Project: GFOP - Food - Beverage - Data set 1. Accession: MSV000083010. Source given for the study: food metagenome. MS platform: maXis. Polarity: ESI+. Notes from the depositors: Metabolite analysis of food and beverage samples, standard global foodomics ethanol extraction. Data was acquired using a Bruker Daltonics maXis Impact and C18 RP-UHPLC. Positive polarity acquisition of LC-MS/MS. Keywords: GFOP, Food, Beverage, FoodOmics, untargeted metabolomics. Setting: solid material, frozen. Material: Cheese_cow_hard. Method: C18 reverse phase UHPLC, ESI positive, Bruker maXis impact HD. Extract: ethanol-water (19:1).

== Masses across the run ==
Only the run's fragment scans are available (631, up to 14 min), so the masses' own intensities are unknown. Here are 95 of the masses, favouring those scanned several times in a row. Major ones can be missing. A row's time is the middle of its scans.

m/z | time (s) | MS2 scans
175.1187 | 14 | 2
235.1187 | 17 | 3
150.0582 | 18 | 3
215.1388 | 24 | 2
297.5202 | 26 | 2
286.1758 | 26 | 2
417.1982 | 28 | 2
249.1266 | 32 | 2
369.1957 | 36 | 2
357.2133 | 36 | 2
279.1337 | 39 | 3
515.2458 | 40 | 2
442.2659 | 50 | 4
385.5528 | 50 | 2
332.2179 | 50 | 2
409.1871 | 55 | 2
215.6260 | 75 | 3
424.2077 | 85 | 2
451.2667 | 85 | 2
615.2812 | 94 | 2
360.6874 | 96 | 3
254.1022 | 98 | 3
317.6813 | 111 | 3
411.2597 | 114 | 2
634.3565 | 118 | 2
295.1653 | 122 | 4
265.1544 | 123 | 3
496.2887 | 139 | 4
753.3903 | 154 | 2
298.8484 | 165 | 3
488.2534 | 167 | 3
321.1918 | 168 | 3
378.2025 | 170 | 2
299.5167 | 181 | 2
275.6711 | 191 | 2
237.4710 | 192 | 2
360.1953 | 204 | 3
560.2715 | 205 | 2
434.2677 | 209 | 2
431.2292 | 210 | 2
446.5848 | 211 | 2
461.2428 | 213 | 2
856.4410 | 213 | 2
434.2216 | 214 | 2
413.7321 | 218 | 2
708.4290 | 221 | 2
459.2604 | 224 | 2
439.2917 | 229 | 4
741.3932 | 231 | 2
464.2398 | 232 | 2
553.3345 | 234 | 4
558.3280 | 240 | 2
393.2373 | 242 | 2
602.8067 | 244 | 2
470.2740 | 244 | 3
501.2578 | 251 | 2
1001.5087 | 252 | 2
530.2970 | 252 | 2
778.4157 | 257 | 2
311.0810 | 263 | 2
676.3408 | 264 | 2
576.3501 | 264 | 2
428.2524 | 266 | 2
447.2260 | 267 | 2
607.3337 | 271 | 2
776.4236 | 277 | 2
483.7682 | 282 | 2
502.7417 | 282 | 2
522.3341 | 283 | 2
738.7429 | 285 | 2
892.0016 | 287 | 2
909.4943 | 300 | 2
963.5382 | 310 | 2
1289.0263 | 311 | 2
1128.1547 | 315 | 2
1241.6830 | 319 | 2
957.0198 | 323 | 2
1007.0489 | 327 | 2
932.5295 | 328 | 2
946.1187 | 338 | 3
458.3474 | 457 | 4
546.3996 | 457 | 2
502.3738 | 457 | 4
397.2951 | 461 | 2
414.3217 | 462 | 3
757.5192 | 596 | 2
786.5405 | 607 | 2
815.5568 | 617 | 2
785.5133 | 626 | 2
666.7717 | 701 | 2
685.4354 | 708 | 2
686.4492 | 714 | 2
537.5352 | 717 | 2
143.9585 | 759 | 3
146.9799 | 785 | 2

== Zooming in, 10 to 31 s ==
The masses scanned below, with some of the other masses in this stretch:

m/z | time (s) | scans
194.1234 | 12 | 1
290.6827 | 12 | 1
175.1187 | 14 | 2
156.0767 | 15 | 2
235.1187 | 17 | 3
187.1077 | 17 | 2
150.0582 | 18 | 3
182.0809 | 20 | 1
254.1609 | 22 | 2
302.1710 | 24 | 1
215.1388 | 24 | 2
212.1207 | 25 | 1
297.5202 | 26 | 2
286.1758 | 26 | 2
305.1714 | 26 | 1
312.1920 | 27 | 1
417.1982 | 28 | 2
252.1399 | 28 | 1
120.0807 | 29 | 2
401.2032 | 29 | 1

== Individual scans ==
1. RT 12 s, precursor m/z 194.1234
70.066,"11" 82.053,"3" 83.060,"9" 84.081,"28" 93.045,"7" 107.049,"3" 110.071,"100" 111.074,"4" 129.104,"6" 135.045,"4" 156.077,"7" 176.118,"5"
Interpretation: Not annotated.

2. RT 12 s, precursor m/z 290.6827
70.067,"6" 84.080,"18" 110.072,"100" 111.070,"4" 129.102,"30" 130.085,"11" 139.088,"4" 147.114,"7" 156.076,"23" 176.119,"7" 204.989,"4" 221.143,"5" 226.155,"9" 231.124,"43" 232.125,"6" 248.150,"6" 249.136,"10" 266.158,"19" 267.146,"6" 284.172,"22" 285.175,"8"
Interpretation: Small ions: 84.080 C5H10N+. Possible markers: 84.080 (lysine or pipecolate immonium).

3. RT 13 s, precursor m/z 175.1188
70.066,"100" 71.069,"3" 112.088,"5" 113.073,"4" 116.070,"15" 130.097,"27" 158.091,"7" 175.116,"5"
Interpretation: Likely Arginine, NC(N)=NCCCC(N)C(=O)O (C6H14N4O2, [M+H]+).

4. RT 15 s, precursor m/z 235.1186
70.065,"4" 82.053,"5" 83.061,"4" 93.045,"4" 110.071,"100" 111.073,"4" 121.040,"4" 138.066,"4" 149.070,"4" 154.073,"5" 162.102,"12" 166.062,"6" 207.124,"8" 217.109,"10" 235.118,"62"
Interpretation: Composition C11H15N4O2+; not identified further. (p = 1.00). Class: Carboxylic acids and derivatives.
Assigned peaks:
  83.061 C4H7N2+ (loss of C7H8N2O2)
  110.071 C5H8N3+ (loss of C6H7NO2)
  149.070 C8H9N2O+ (loss of C3H6N2O)
  162.102 C9H12N3+ (loss of C2H3NO2)
  166.062 C7H8N3O2+ (loss of C4H7N)
  207.124 C10H15N4O+ (loss of CO)
  217.109 C11H13N4O+ (loss of H2O)
  235.118 C11H15N4O2+ precursor

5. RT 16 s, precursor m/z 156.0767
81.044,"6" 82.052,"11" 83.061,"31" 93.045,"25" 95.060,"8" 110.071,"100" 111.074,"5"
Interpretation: C6H9N3O2, seen as [M+H]+. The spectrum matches histidine, NC(Cc1cnc[nH]1)C(=O)O (MSI level 2). Compound class: Carboxylic acids and derivatives.
Assigned peaks:
  81.044 C4H5N2+ (*Cc1cnc[nH]1)
  93.045 C5H5N2+ (loss of CH5NO2)
  95.060 C5H7N2+ (loss of CH3NO2)
  110.071 C5H8N3+ histidine immonium

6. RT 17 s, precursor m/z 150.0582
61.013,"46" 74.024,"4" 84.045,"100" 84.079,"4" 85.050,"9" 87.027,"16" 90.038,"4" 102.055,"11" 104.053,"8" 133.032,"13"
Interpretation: Composition C5H12NO2S+; not identified further. (p = 1.00). Class: Carboxylic acids and derivatives.
Assigned peaks:
  74.024 C2H4NO2+ (loss of C3H8S)
  84.045 C4H6NO+
  87.027 C4H7S+ (loss of CH5NO2)
  90.038 C3H8NS+ (loss of C2H4O2)
  102.055 C4H8NO2+ (loss of CH4S)
  104.053 C4H10NS+ (loss of CH2O2)
  133.032 C5H9O2S+ (loss of NH3)

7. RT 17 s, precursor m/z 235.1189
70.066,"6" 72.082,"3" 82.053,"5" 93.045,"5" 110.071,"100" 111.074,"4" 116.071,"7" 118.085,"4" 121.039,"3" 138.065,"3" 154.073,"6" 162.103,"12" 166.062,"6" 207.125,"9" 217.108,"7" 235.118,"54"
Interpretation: C11H14N4O2, seen as [M+H]+. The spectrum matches Cyclo(his-pro), O=C1NC(Cc2cnc[nH]2)C(=O)N2CCCC12 (MSI level 2). (Carboxylic acids and derivatives).
Assigned peaks:
  93.045 C5H5N2+ (loss of C6H10N2O2)
  110.071 C5H8N3+ (loss of C6H7NO2)
  121.039 C6H5N2O+ (loss of C5H10N2O)
  162.103 C9H12N3+ (loss of C2H3NO2)
  207.125 C10H15N4O+ (loss of CO)
  217.108 C11H13N4O+ (loss of H2O)
  235.118 C11H15N4O2+ precursor

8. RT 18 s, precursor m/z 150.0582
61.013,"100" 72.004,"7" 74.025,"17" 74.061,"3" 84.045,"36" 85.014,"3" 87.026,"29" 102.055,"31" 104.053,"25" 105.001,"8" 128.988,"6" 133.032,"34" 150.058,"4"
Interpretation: Methionine, CSCCC(N)C(=O)O; C5H11NO2S, [M+H]+. No standard was run. (p = 0.96).
Ranked candidates for C5H11NO2S [M+H]+:
  Methionine, CSCCC(N)C(=O)O (96%)
  none of these (4%)
Assigned peaks:
  84.045 C4H6NO+
  87.026 C4H7S+ (loss of CH5NO2)
  102.055 C4H8NO2+ (loss of CH4S)
  104.053 C4H10NS+ (loss of CH2O2)
  105.001 C3H5O2S+ (loss of C2H7N)
  133.032 C5H9O2S+ (loss of NH3)
  150.058 C5H12NO2S+ precursor

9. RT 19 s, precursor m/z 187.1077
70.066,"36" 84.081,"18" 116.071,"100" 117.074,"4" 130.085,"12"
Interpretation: C8H15N2O3+; most likely C8H14N2O3 as [M+H]+. No structure assigned. (p = 0.93). Class: Carboxylic acids and derivatives. This scan alone may not settle the call.
Ranked candidates for C8H14N2O3 [M+H]+:
  Alanyl-proline, CC(N)C(=O)N1CCCC1C(=O)O (39%)
  none of these (61%)
Assigned peaks:
  84.081 C5H10N+ (loss of C3H5NO3)
  116.071 C5H10NO2+ (loss of C3H5NO)

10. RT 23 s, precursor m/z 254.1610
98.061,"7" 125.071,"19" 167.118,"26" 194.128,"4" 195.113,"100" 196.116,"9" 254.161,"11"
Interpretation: [M+H]+ of C11H19N5O2; a weak lead is Verpacamide A, NC(N)=NCCCC1NC(=O)C2CCCN2C1=O or something close to it. (p = 0.68). Class: Carboxylic acids and derivatives.
Assigned peaks:
  98.061 C5H8NO+ (loss of C6H12N4O)
  125.071 C6H9N2O+ (loss of C5H11N3O)
  167.118 C9H15N2O+ (loss of C2H5N3O)
  195.113 C10H15N2O2+ (loss of CH5N3)
  254.161 C11H20N5O2+ precursor

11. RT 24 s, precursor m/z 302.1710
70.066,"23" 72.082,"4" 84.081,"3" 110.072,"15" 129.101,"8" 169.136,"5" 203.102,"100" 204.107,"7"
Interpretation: [M+H]+ of C13H23N3O5; a weak lead is Val-Pro-Ser, CC(C)C(N)C(=O)N1CCCC1C(=O)NC(CO)C(=O)O or something close to it. (p = 0.57). Class: Polypeptides.
Assigned peaks:
  70.066 C4H8N+
  110.072 C5H8N3+ (loss of C8H16O5)
  129.101 C6H13N2O+ (loss of C7H11NO4)
  203.102 C8H15N2O4+ (loss of C5H9NO)

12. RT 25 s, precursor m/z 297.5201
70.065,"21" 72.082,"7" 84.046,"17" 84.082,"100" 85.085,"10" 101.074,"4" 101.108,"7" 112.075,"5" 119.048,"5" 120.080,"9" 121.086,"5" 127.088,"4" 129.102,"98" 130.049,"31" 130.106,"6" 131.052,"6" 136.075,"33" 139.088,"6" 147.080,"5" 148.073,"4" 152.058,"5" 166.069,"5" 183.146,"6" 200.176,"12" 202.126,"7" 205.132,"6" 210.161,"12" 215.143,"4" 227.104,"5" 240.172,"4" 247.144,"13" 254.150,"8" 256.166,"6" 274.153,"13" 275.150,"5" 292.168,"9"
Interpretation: Small ions: 70.065 C4H8N+. Possible markers: 70.065 (proline immonium).

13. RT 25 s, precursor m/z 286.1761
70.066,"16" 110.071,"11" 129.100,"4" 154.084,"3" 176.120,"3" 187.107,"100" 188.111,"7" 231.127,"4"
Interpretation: C13H24N3O4+; most likely C13H23N3O4 as [M+H]+. No structure assigned. (p = 0.89).
Ranked candidates for C13H23N3O4 [M+H]+:
  Val-Pro-Ala, CC(NC(=O)C1CCCN1C(=O)C(N)C(C)C)C(=O)O (24%)
  none of these (76%)
Assigned peaks:
  110.071 C5H8N3+ (loss of C8H16O4)
  187.107 C8H15N2O3+ (loss of C5H9NO)

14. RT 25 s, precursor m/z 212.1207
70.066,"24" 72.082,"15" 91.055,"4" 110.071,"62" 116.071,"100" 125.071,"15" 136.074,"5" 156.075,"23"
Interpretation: Small ions: 110.071 C5H8N3+. Possible markers: 110.071 (histidine immonium).

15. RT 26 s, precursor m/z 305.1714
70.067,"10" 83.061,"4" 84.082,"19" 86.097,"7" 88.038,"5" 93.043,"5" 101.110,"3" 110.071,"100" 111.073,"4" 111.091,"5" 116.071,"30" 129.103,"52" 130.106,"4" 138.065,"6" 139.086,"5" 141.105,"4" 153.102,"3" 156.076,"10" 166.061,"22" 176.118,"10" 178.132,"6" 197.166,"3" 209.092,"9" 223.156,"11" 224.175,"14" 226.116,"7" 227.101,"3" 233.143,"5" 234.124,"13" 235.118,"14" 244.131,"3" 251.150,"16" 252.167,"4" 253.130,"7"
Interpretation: Candidate ion formulas, none certain: C14H21N6O2+, score 0.10. Small ions: 156.076 C6H10N3O2+, 129.103 C6H13N2O+, 116.071 C5H10NO2+, 110.071 C5H8N3+, 86.097 C5H12N+. Possible markers: 110.071 (histidine immonium).

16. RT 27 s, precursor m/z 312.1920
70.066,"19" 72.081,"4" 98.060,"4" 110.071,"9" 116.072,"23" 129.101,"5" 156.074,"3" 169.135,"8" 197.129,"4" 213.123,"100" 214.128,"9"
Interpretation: [M+H]+ of C15H25N3O4; a weak lead is Val-pro-pro, CC(C)C(N)C(=O)N1CCCC1C(=O)N1CCCC1C(=O)O or something close to it. This scan alone may not settle the call. (p = 0.61).
Assigned peaks:
  110.071 C5H8N3+
  213.123 C10H17N2O3+ (loss of C5H9NO)

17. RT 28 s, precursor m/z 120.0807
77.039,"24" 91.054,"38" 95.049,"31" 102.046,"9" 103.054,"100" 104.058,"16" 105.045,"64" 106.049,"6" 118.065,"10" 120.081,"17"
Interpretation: Composition C8H10N+; not identified further. (p = 1.00).
Assigned peaks:
  77.039 C6H5+ (loss of C2H5N)
  91.054 C7H7+ (loss of CH3N)
  103.054 C8H7+ (loss of NH3)
  120.081 C8H10N+ precursor

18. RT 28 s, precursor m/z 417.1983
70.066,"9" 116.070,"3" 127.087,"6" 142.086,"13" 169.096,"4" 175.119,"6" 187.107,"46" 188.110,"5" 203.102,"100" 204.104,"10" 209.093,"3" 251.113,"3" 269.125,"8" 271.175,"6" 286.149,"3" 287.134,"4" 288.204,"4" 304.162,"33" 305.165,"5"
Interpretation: C17H29N4O8+; most likely C17H28N4O8 as [M+H]+. No structure assigned. (p = 0.93). Class: Polypeptides.
Ranked candidates for C17H28N4O8 [M+H]+:
  CC(C)C(NC(=O)C(N)CC(=O)O)C(=O)N1CCCC1C(=O)NC(CO)C(=O)O (in silico) (16%)
  none of these (84%)
Assigned peaks:
  127.087 C6H11N2O+
  142.086 C7H12NO2+
  175.119 C6H15N4O2+
  187.107 C8H15N2O3+
  203.102 C8H15N2O4+
  269.125 C11H17N4O4+ (loss of C6H12O4)

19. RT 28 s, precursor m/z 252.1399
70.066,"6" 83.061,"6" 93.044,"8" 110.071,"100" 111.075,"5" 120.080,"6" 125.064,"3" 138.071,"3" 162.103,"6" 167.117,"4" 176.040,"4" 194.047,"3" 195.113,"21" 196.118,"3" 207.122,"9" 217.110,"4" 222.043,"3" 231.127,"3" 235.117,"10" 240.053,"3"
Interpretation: Not annotated.

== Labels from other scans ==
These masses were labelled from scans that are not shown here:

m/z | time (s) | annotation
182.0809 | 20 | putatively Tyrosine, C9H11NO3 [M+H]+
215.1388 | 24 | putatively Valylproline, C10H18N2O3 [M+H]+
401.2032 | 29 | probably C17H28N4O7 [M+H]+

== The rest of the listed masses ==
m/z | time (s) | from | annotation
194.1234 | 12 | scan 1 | unknown
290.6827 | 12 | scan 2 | unknown
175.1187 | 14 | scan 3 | likely Arginine, C6H14N4O2 [M+H]+
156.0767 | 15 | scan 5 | putatively histidine, C6H9N3O2 [M+H]+
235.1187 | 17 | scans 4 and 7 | putatively Cyclo(his-pro), C11H14N4O2 [M+H]+
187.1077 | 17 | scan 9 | probably C8H14N2O3 [M+H]+
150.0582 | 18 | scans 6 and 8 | Methionine, C5H11NO2S [M+H]+
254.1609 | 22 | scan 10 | tentatively Verpacamide A or an isomer, C11H19N5O2 [M+H]+
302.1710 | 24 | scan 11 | tentatively Val-Pro-Ser or an isomer, C13H23N3O5 [M+H]+
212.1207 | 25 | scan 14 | unknown
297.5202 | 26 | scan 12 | unknown
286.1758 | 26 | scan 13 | probably C13H23N3O4 [M+H]+
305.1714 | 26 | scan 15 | unknown
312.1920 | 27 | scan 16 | tentatively Val-pro-pro or an isomer, C15H25N3O4 [M+H]+
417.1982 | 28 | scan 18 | probably C17H28N4O8 [M+H]+
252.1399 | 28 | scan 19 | unknown
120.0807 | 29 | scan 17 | C8H10N+